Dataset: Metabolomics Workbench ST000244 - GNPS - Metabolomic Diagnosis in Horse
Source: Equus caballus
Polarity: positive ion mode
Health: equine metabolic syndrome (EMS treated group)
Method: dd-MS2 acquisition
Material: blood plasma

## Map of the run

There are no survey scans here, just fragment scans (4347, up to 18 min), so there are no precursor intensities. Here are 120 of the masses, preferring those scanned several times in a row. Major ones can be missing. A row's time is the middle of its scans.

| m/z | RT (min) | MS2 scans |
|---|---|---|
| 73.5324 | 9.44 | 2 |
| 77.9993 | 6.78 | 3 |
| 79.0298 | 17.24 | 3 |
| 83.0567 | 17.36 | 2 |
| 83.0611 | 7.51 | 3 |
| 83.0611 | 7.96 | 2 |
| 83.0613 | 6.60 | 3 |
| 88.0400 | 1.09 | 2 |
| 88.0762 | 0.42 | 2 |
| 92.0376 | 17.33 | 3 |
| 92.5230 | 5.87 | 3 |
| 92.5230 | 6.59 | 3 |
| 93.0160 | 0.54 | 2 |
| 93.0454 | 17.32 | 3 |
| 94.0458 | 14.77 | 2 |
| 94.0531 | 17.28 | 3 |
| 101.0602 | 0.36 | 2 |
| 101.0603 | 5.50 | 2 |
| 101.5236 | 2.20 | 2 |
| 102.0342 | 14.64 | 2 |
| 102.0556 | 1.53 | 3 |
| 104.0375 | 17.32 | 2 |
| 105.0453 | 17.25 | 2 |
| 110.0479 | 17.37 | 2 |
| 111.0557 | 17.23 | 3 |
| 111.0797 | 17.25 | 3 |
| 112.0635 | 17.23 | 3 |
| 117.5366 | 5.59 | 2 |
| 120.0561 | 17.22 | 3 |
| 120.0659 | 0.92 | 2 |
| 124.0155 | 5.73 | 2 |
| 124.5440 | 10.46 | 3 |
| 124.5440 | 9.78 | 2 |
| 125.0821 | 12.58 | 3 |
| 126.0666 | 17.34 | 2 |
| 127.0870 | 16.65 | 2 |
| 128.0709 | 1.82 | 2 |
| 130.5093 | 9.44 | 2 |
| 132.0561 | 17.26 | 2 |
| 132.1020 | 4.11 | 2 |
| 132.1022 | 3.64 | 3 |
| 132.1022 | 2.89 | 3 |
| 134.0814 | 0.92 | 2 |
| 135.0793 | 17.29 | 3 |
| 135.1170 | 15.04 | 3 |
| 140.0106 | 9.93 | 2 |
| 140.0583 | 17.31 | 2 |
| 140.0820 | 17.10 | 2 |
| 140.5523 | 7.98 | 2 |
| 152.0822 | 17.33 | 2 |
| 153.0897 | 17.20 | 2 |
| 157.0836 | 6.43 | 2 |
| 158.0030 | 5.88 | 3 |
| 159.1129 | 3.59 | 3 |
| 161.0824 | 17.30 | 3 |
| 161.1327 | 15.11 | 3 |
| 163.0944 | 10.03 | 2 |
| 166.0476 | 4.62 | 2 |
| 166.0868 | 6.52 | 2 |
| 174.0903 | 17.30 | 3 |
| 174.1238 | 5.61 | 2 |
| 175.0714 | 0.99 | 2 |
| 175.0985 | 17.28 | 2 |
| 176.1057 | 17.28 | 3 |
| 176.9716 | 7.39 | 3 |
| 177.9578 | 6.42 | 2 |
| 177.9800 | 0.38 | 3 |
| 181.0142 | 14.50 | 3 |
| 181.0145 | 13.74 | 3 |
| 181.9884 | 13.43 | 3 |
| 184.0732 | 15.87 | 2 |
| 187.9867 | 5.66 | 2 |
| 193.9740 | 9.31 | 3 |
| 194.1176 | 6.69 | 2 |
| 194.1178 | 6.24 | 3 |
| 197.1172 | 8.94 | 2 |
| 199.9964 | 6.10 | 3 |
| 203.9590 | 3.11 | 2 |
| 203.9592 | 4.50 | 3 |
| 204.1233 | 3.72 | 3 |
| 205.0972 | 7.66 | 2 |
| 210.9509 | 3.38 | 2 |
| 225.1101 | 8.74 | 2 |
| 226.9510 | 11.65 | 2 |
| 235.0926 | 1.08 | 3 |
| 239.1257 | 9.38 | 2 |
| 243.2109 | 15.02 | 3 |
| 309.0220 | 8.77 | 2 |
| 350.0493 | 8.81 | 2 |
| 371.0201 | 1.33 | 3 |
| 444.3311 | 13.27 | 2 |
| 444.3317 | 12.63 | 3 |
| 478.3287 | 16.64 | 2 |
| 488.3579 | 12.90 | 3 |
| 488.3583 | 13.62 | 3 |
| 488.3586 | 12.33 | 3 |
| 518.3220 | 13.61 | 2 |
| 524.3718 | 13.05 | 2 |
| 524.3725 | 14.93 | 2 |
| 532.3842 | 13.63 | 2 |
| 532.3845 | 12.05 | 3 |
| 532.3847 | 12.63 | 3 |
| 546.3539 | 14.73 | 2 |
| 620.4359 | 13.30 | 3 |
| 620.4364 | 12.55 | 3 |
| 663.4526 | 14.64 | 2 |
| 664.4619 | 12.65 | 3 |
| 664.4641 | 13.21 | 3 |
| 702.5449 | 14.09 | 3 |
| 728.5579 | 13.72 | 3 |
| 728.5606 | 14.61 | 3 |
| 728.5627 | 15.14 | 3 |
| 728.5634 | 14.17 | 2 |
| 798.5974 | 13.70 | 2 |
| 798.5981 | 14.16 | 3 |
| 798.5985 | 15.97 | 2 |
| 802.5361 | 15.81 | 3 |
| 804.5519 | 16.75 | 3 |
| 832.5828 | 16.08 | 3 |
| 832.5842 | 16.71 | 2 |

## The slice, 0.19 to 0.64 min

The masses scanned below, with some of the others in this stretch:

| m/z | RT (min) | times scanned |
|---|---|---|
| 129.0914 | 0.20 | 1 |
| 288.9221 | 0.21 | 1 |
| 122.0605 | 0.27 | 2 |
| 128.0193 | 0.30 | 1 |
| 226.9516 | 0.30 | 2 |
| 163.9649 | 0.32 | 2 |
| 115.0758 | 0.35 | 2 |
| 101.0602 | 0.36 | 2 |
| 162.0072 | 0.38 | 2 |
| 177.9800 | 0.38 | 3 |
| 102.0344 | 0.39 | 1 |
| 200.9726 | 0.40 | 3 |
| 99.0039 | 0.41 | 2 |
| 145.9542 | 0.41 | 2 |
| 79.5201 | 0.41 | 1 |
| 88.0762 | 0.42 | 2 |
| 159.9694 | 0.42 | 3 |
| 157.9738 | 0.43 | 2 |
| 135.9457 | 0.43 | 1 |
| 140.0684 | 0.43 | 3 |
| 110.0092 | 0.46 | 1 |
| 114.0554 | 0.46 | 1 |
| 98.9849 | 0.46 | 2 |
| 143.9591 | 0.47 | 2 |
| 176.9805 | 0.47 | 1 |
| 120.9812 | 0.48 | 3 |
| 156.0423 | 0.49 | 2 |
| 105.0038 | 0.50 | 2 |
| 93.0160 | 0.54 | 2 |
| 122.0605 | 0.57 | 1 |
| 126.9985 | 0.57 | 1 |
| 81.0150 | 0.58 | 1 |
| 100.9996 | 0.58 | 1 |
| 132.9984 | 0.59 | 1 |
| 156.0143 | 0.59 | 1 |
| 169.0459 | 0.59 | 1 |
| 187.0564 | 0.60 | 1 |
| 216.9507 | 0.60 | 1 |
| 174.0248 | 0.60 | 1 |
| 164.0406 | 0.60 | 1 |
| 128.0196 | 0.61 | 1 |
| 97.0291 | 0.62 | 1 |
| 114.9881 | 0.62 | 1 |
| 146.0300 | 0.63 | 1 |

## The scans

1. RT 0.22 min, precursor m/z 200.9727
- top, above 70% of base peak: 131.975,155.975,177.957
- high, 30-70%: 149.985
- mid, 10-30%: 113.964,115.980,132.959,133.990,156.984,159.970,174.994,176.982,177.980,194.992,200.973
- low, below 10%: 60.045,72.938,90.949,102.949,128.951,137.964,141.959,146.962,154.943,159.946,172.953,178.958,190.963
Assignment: Reads as inorganic or metal-containing ion. Confidence 0.80.

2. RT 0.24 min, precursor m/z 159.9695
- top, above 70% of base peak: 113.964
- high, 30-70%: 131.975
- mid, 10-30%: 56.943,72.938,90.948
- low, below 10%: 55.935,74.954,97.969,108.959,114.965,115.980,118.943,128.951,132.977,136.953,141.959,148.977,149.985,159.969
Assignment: Reads as inorganic or metal-containing ion. Confidence 0.80.

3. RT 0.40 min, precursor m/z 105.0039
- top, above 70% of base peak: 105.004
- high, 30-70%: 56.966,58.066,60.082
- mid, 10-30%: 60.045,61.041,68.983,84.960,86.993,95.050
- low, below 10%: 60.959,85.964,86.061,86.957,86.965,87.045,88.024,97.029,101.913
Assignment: Mass differences fit H2O to 86.993, 2 H2O to 68.983.

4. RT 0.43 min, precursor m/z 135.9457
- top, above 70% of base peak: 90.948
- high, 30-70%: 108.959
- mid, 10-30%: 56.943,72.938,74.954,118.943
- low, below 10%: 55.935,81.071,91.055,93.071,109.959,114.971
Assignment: Reads as inorganic or metal-containing ion. Confidence 0.80.

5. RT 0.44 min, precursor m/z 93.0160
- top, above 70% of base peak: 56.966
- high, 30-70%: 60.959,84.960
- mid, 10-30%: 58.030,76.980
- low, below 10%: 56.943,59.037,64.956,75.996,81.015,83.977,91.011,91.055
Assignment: Reads as inorganic or metal-containing ion. Confidence 0.80.

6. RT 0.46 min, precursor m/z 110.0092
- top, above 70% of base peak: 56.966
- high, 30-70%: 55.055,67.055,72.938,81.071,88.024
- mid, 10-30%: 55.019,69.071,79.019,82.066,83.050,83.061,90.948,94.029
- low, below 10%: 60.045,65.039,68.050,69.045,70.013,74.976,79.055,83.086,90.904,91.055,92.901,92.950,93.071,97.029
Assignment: Unassigned.

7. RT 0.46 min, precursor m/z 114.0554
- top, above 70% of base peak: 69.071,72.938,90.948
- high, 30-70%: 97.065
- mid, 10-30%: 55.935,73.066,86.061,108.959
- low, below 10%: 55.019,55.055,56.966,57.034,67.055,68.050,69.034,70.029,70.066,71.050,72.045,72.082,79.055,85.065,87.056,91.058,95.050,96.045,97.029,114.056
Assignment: Likely formula C5H7NO2 ([M+H]+, ion C5H8NO2+). Much of the strong signal is not assigned to this ion.

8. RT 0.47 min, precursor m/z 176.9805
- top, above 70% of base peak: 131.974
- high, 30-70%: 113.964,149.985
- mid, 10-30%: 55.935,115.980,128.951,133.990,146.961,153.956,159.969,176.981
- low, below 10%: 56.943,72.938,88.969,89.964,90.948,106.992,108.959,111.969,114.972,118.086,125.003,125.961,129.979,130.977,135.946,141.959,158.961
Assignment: Reads as inorganic or metal-containing ion. Confidence 0.80.

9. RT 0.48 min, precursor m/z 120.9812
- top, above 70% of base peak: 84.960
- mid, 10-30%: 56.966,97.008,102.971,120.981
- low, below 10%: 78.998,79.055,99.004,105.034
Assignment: Reads as inorganic or metal-containing ion. Confidence 0.80.

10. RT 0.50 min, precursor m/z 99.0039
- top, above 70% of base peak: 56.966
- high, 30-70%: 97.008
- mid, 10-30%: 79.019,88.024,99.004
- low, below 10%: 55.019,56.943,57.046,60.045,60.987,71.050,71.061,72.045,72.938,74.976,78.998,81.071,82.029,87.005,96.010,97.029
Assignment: No confident match or formula.

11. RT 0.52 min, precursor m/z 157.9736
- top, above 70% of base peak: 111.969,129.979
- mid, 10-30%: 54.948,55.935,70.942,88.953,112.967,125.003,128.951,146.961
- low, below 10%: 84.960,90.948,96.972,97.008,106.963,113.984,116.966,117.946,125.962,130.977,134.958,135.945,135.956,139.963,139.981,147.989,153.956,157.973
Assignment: Reads as inorganic or metal-containing ion. Confidence 0.80.

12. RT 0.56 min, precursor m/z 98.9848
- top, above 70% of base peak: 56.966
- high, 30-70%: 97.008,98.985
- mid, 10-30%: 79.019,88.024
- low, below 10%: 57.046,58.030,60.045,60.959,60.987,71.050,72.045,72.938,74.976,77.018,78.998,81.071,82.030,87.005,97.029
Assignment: Best ion formula, uncertain: C2H4KO2+. The call may need more than this one scan. Much of the strong signal is not assigned to this ion.

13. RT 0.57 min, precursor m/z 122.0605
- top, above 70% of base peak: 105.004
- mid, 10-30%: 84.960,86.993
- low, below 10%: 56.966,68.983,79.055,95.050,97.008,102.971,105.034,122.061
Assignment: Best ion formula, uncertain: C7H8NO+. The call may need more than this one scan. Much of the strong signal is not assigned to this ion.

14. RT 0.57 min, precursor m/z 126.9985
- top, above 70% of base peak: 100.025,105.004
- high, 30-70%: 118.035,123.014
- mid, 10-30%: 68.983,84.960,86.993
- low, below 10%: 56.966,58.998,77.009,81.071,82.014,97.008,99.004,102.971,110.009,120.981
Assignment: Reads as magnesium adduct ion (MgC2H3N2O3+). Confidence 0.59.

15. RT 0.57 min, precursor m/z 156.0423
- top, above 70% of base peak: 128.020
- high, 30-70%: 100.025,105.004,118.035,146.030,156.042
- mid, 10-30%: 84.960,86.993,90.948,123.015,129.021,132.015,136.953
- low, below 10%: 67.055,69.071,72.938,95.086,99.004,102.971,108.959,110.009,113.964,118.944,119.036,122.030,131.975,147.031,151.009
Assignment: Best ion formula, uncertain: C5H11KNO2+. This ion alone may not settle the call. Much of the strong signal is not assigned to this ion.

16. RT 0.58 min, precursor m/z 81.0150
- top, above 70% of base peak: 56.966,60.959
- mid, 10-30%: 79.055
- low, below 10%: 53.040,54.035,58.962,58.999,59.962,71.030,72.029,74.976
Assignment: Reads as inorganic or metal-containing ion. Confidence 0.80.

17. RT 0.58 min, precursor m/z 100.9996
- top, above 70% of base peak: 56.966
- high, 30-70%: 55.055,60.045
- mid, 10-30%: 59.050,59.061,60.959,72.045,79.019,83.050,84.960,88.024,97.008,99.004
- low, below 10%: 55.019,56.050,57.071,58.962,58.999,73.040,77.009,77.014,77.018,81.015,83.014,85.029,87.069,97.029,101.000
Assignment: No confident match or formula.

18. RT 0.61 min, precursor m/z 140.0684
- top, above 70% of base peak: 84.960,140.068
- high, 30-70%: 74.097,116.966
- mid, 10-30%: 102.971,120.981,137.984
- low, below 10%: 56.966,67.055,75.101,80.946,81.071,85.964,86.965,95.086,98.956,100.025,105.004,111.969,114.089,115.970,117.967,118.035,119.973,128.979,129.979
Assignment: The ion is C5H11NNaO2+. This ion alone may not settle the call. Much of the strong signal is not assigned to this ion.

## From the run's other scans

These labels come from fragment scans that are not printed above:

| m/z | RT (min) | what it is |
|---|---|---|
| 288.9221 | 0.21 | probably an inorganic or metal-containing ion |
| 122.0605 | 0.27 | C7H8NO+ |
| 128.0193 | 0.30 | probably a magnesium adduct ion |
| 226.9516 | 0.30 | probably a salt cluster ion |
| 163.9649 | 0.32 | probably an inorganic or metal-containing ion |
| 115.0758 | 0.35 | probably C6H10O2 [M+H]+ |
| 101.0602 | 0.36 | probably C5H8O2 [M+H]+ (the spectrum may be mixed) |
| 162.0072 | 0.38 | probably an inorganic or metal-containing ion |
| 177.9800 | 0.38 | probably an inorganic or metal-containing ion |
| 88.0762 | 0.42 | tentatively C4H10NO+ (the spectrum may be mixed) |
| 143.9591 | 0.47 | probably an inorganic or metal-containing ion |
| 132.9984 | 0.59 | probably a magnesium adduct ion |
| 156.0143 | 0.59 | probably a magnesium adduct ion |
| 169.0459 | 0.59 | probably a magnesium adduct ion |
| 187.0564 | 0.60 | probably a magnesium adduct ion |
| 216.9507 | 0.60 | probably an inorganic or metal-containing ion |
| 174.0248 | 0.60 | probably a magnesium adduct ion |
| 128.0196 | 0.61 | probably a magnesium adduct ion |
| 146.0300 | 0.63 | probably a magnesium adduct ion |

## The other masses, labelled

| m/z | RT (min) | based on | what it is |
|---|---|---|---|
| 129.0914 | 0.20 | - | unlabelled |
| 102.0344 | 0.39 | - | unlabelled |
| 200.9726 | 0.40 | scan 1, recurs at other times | probably an inorganic or metal-containing ion (perhaps background, or a peak's tail) |
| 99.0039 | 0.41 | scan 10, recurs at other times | unlabelled (perhaps background, or a peak's tail) |
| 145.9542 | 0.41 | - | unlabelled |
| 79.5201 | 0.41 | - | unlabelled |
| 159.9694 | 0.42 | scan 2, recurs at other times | probably an inorganic or metal-containing ion (perhaps background, or a peak's tail) |
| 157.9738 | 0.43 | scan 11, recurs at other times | probably an inorganic or metal-containing ion (perhaps background, or a peak's tail) |
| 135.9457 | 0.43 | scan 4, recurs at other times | probably an inorganic or metal-containing ion (perhaps background, or a peak's tail) |
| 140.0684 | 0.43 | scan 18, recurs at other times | probably C5H11NNaO2+ (the spectrum may be mixed) (perhaps background, or a peak's tail) |
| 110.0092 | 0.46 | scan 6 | unlabelled |
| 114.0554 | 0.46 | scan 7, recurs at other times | probably C5H7NO2 [M+H]+ (the spectrum may be mixed) (perhaps background, or a peak's tail) |
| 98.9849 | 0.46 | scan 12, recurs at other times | tentatively C2H4KO2+ (the spectrum may be mixed) (perhaps background, or a peak's tail) |
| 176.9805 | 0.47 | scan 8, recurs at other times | probably an inorganic or metal-containing ion (perhaps background, or a peak's tail) |
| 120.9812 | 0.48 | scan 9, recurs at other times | probably an inorganic or metal-containing ion (perhaps background, or a peak's tail) |
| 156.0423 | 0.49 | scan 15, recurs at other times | tentatively C5H11KNO2+ (the spectrum may be mixed) (perhaps background, or a peak's tail) |
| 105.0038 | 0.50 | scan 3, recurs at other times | unlabelled (perhaps background, or a peak's tail) |
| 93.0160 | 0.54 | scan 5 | probably an inorganic or metal-containing ion |
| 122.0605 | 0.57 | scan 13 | tentatively C7H8NO+ (the spectrum may be mixed) |
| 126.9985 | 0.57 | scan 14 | probably a magnesium adduct ion |
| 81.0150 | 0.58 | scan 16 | probably an inorganic or metal-containing ion |
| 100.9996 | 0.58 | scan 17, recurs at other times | unlabelled (perhaps background, or a peak's tail) |
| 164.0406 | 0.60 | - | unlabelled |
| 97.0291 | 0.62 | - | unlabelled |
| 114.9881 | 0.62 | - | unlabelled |